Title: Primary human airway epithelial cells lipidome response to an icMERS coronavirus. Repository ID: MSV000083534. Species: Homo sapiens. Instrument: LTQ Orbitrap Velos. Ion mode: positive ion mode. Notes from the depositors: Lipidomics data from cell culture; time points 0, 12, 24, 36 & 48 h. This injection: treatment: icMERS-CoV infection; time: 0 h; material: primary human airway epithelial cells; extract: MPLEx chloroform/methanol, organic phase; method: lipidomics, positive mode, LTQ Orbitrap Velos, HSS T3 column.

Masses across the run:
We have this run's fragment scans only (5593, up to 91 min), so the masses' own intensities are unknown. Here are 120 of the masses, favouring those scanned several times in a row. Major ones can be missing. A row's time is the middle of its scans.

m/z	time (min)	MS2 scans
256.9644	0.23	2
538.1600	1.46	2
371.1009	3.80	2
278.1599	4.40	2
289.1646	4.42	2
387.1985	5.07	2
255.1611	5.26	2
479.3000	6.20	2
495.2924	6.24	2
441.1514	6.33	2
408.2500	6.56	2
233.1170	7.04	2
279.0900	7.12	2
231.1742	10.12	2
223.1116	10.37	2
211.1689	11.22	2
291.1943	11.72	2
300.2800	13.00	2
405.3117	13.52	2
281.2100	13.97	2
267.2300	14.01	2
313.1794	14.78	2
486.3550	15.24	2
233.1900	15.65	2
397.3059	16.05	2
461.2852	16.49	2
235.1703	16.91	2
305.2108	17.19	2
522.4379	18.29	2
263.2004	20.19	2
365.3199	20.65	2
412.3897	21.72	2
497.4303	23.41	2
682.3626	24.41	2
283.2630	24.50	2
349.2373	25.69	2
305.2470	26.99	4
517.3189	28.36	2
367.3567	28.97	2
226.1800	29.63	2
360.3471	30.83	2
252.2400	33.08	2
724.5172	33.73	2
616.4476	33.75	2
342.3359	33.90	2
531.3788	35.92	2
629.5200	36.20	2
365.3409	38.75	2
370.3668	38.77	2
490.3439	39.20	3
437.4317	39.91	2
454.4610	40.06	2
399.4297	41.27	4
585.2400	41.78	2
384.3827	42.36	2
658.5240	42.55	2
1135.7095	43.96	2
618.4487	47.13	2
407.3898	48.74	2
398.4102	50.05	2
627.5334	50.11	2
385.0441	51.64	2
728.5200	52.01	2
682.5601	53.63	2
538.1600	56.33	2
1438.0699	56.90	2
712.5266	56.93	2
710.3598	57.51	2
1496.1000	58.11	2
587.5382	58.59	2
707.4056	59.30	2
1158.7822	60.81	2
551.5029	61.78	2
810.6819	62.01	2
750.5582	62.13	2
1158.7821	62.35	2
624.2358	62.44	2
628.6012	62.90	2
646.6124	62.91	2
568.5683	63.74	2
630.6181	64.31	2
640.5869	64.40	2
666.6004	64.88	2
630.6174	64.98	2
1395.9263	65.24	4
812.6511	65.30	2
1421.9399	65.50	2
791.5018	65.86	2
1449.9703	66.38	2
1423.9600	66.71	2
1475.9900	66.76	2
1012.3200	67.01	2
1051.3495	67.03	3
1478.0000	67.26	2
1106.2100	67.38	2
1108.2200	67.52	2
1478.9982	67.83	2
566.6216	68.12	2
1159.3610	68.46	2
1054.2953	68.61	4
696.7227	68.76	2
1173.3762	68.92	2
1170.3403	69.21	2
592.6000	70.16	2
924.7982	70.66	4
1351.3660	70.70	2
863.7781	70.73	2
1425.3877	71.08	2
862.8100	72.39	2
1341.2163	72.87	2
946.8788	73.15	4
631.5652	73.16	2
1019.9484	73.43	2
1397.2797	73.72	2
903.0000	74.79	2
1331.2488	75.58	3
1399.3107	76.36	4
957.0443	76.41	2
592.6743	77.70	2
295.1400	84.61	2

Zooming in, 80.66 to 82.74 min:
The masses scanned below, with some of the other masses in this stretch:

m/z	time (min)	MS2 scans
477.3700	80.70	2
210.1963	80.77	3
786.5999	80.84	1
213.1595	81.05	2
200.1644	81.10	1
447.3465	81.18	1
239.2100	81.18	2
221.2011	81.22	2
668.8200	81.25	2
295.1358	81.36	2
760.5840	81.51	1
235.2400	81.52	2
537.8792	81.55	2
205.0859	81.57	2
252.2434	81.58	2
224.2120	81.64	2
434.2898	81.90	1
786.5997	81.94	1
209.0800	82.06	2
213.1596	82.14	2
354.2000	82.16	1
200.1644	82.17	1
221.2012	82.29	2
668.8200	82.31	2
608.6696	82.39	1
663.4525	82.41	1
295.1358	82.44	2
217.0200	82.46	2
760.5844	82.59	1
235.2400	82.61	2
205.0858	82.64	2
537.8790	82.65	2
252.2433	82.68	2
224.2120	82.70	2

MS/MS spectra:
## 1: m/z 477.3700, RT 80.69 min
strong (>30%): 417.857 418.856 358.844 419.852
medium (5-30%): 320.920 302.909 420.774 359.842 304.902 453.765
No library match. No confident formula.

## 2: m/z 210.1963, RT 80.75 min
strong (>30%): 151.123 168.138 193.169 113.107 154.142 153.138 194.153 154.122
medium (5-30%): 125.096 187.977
Likely formula C12H23N3 ([M+H]+, ion C12H24N3+). This scan alone may not settle the call. (p = 0.79).
Peaks: 193.169 C12H21N2+ (loss of NH3); 153.138 C9H17N2+ (loss of C3H7N); 151.123 C9H15N2+ (loss of C3H9N); 113.107 C6H13N2+ (loss of C6H11N)

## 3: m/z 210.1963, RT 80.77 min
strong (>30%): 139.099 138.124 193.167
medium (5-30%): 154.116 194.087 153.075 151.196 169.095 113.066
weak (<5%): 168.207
Ion formula C12H24N3+; adduct and structure open. This scan alone may not settle the call. Much of the strong signal is not assigned to this ion.

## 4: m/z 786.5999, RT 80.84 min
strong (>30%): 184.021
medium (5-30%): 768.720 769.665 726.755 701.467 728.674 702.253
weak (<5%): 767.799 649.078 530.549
Ion formula probably C44H85NO8P+.

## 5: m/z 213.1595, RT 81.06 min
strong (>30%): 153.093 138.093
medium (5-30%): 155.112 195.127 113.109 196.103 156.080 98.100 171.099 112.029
Ion formula C11H21N2O2+; adduct and structure open. This scan alone may not settle the call. Much of the strong signal is not assigned to this ion.

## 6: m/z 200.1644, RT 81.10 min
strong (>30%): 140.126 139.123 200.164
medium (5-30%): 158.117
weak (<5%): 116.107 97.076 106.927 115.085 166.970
Ion formula probably C11H22NO2+. This scan alone may not settle the call.

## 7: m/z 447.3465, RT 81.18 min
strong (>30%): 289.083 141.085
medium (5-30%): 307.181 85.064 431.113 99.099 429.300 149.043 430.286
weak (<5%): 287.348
Ion formula probably C28H47O4+. Much of the strong signal is not assigned to this ion.

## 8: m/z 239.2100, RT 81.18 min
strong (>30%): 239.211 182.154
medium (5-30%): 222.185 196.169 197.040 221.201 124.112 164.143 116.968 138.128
Likely formula C14H26N2O ([M+H]+, ion C14H27N2O+). (p = 0.71).
Peaks: 239.211 C14H27N2O+ (precursor); 222.185 C14H24NO+ (loss of NH3); 221.201 C14H25N2+ (loss of H2O); 196.169 C12H22NO+ (loss of C2H5N); 182.154 C11H20NO+ (loss of C3H7N); 164.143 C11H18N+ (loss of C3H9NO); 138.128 C9H16N+; 124.112 C8H14N+

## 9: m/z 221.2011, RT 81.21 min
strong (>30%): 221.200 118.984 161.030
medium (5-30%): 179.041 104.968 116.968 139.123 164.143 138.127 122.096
Ion formula C14H25N2+; adduct and structure open. This ion alone may not settle the call.

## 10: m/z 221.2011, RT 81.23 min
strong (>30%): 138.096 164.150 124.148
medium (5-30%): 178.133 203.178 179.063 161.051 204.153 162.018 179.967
Ion formula C14H25N2+; adduct and structure open. This ion alone may not settle the call. Much of the strong signal is not assigned to this ion.

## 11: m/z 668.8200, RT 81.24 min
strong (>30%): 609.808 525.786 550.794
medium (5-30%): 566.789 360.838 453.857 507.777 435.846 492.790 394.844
Reads as inorganic or metal-containing ion. (p = 0.80)

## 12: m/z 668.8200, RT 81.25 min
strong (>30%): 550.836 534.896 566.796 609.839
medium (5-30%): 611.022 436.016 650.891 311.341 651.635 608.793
Reads as inorganic or metal-containing ion. This scan alone may not settle the call. (p = 0.78)

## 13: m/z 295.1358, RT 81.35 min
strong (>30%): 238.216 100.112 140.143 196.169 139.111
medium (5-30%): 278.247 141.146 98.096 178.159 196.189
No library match. No confident formula. Small ions: 100.112 C6H14N+, 98.096 C6H12N+.

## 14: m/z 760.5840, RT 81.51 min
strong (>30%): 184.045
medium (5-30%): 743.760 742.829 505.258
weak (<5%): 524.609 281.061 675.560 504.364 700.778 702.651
Ion formula C42H83NO8P+; adduct and structure open.

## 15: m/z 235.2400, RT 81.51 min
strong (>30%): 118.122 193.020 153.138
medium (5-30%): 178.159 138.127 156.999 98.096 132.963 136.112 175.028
Possibly a dimer of the ion at 118.122. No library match. No confident formula.

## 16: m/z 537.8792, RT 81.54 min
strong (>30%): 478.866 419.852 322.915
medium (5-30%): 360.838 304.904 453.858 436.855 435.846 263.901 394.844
Reads as inorganic or metal-containing ion. (p = 0.80)

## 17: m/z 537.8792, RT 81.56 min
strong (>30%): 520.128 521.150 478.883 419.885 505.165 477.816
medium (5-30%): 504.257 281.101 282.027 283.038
Reads as inorganic or metal-containing ion. This scan alone may not settle the call. (p = 0.78)

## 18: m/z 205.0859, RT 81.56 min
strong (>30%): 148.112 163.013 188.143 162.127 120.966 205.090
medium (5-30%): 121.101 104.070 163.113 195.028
Ion formula probably C12H13O3+. This spectrum alone may not be enough to confirm it.

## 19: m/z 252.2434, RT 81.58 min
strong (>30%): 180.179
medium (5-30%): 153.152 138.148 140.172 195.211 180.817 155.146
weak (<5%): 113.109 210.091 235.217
Ion formula C15H30N3+; adduct and structure open. This scan alone may not settle the call. Much of the strong signal is not assigned to this ion.

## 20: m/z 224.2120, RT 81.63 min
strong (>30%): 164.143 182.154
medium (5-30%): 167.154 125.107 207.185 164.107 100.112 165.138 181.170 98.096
Likely formula C13H25N3 ([M+H]+, ion C13H26N3+). (p = 0.86).
Peaks: 207.185 C13H23N2+ (loss of NH3); 181.170 C11H21N2+ (loss of C2H5N); 167.154 C10H19N2+ (loss of C3H7N); 165.138 C10H17N2+ (loss of C3H9N); 164.143 C11H18N+ (loss of C2H8N2); 125.107 C7H13N2+ (loss of C6H13N); 100.112 C6H14N+; 98.096 C6H12N+
Chance of each structure for C13H25N3 [M+H]+: CC(C)C1N2CC3(C)CN1CC(C)(C2)C3N: 0.11; something else: 0.89

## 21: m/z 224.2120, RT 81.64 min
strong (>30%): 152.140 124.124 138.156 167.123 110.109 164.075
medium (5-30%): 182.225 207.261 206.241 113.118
Ion formula C13H26N3+; adduct and structure open. This scan alone may not settle the call. Much of the strong signal is not assigned to this ion.

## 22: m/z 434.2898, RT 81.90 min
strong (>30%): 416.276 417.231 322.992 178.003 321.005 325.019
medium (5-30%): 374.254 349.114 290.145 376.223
Ion formula probably C25H40NO5+. Much of the strong signal is not assigned to this ion.

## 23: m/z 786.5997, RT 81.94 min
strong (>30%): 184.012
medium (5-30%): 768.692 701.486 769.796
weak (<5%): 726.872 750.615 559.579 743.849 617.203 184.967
Ion formula probably C44H85NO8P+.

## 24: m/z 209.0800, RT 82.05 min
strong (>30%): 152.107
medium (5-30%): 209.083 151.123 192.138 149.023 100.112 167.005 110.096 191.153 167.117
Ion formula probably C11H13O4+. This scan alone may not settle the call.

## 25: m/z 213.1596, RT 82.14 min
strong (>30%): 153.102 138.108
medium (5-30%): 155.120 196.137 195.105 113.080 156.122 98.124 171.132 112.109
Likely formula C11H20N2O2 ([M+H]+, ion C11H21N2O2+). Much of the strong signal is not assigned to this ion.

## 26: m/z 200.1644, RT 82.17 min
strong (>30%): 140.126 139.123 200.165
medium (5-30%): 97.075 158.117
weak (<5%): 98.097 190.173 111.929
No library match. No confident formula. Small ions: 139.123 C8H15N2+.

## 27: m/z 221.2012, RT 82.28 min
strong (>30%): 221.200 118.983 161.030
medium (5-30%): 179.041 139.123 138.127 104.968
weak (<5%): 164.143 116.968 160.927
Ion formula probably C14H25N2+. This ion alone may not settle the call.

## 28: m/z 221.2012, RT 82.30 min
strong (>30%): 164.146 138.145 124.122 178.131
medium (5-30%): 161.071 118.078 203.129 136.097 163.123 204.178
Ion formula probably C14H25N2+. This ion alone may not settle the call. Much of the strong signal is not assigned to this ion.

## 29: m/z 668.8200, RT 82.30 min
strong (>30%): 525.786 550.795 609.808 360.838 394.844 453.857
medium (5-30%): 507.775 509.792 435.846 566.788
Reads as inorganic or metal-containing ion. (p = 0.80)

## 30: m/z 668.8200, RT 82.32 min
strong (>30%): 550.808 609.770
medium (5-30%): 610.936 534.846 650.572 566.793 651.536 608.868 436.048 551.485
Reads as inorganic or metal-containing ion. (p = 0.65)

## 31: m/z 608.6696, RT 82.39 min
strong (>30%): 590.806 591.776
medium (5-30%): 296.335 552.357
Reads as inorganic or metal-containing ion. (p = 0.80)

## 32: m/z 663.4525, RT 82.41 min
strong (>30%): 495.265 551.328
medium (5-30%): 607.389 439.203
Likely Tris(2,4-di-tert-butylphenyl)phosphate, CC(C)(C)c1ccc(OP(=O)(Oc2ccc(C(C)(C)C)cc2C(C)(C)C)Oc2ccc(C(C)(C)C)cc2C(C)(C)C)c(C(C)(C)C)c1 (C42H63O4P, [M+H]+). (p = 0.80). Likely class: Organic phosphoric acids and derivatives.
Peaks: 607.389 C38H56O4P+ (loss of C4H8); 551.328 C34H48O4P+; 495.265 C30H40O4P+; 439.203 C26H32O4P+
Chance of each structure for C42H63O4P [M+H]+: Tris(2,4-di-tert-butylphenyl)phosphate, CC(C)(C)c1ccc(OP(=O)(Oc2ccc(C(C)(C)C)cc2C(C)(C)C)Oc2ccc(C(C)(C)C)cc2C(C)(C)C)c(C(C)(C)C)c1: 0.80; tris(3,5-ditert-butylphenyl) phosphate, CC(C)(C)c1cc(OP(=O)(Oc2cc(C(C)(C)C)cc(C(C)(C)C)c2)Oc2cc(C(C)(C)C)cc(C(C)(C)C)c2)cc(C(C)(C)C)c1: 0.04; something else: 0.16

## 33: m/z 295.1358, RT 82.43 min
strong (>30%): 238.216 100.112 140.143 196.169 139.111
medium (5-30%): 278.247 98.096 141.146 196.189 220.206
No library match. No confident formula. Small ions: 100.112 C6H14N+, 98.096 C6H12N+.

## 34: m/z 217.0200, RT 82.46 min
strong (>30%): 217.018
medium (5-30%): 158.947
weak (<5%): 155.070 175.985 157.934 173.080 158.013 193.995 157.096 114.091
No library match. No confident formula.

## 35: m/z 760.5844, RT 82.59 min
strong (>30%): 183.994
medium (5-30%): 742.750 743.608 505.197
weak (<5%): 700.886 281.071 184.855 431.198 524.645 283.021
Probably PC 34:1, C42H82NO8P, as [M+H]+. (p = 0.75)

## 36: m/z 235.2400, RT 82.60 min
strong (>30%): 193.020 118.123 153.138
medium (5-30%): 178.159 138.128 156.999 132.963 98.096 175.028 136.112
Possibly a dimer of the ion at 118.123. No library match. No confident formula.

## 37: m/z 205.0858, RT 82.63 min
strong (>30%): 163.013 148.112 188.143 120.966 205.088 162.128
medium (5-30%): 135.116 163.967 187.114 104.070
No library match. No confident formula.

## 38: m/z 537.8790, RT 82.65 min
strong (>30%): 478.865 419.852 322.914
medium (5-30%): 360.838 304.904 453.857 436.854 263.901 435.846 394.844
Reads as inorganic or metal-containing ion. (p = 0.80)

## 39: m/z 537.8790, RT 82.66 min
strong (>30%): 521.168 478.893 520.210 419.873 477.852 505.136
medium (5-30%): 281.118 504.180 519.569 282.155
Reads as inorganic or metal-containing ion. This scan alone may not settle the call. (p = 0.78)

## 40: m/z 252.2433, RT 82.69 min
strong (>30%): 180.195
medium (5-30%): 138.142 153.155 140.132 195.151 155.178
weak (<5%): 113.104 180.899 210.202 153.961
Ion formula C15H30N3+; adduct and structure open. This scan alone may not settle the call. Much of the strong signal is not assigned to this ion.

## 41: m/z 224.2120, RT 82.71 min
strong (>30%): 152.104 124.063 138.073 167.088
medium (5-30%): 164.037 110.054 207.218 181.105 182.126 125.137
Ion formula C13H26N3+; adduct and structure open. This scan alone may not settle the call. Much of the strong signal is not assigned to this ion.

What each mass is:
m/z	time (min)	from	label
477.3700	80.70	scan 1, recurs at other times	no label (perhaps background, or a peak's tail)
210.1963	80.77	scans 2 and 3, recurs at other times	probably C12H23N3 [M+H]+ (perhaps background, or a peak's tail)
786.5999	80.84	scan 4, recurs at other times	tentatively C44H85NO8P+ (perhaps background, or a peak's tail)
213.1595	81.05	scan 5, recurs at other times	probably C11H21N2O2+ (the spectrum may be mixed) (perhaps background, or a peak's tail)
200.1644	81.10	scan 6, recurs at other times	tentatively C11H22NO2+ (perhaps background, or a peak's tail)
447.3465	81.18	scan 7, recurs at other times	tentatively C28H47O4+ (the spectrum may be mixed) (perhaps background, or a peak's tail)
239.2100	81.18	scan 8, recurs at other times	probably C14H26N2O [M+H]+ (perhaps background, or a peak's tail)
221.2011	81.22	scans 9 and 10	probably C14H25N2+
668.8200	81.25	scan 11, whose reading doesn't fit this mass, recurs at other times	no label (perhaps background, or a peak's tail)
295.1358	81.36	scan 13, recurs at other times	no label (perhaps background, or a peak's tail)
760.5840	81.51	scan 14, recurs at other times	probably C42H83NO8P+ (perhaps background, or a peak's tail)
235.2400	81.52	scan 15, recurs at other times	no label (perhaps background, or a peak's tail)
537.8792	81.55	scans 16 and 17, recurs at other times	probably an inorganic or metal-containing ion (perhaps background, or a peak's tail)
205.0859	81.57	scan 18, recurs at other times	tentatively C12H13O3+ (perhaps background, or a peak's tail)
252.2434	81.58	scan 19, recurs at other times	probably C15H30N3+ (the spectrum may be mixed) (perhaps background, or a peak's tail)
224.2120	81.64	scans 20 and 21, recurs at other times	probably C13H25N3 [M+H]+ (perhaps background, or a peak's tail)
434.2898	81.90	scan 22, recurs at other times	tentatively C25H40NO5+ (the spectrum may be mixed) (perhaps background, or a peak's tail)
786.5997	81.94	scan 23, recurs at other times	tentatively C44H85NO8P+ (perhaps background, or a peak's tail)
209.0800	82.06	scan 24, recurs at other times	tentatively C11H13O4+ (perhaps background, or a peak's tail)
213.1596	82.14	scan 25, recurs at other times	probably C11H20N2O2 [M+H]+ (the spectrum may be mixed) (perhaps background, or a peak's tail)
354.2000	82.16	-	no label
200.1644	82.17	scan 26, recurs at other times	no label (perhaps background, or a peak's tail)
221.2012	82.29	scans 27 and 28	tentatively C14H25N2+
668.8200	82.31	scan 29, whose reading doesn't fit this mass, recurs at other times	no label (perhaps background, or a peak's tail)
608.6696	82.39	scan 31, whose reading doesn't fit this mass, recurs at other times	no label (perhaps background, or a peak's tail)
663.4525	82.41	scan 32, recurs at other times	likely Tris(2,4-di-tert-butylphenyl)phosphate, C42H63O4P [M+H]+, usually a lab contaminant (perhaps background, or a peak's tail)
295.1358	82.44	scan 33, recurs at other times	no label (perhaps background, or a peak's tail)
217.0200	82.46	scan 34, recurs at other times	no label (perhaps background, or a peak's tail)
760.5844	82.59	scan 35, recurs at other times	likely PC 34:1, C42H82NO8P [M+H]+ (perhaps background, or a peak's tail)
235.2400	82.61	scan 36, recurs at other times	no label (perhaps background, or a peak's tail)
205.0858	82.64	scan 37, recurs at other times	no label (perhaps background, or a peak's tail)
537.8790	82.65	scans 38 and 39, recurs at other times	probably an inorganic or metal-containing ion (perhaps background, or a peak's tail)
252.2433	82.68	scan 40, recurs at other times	probably C15H30N3+ (the spectrum may be mixed) (perhaps background, or a peak's tail)
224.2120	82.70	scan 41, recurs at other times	probably C13H26N3+ (the spectrum may be mixed) (perhaps background, or a peak's tail)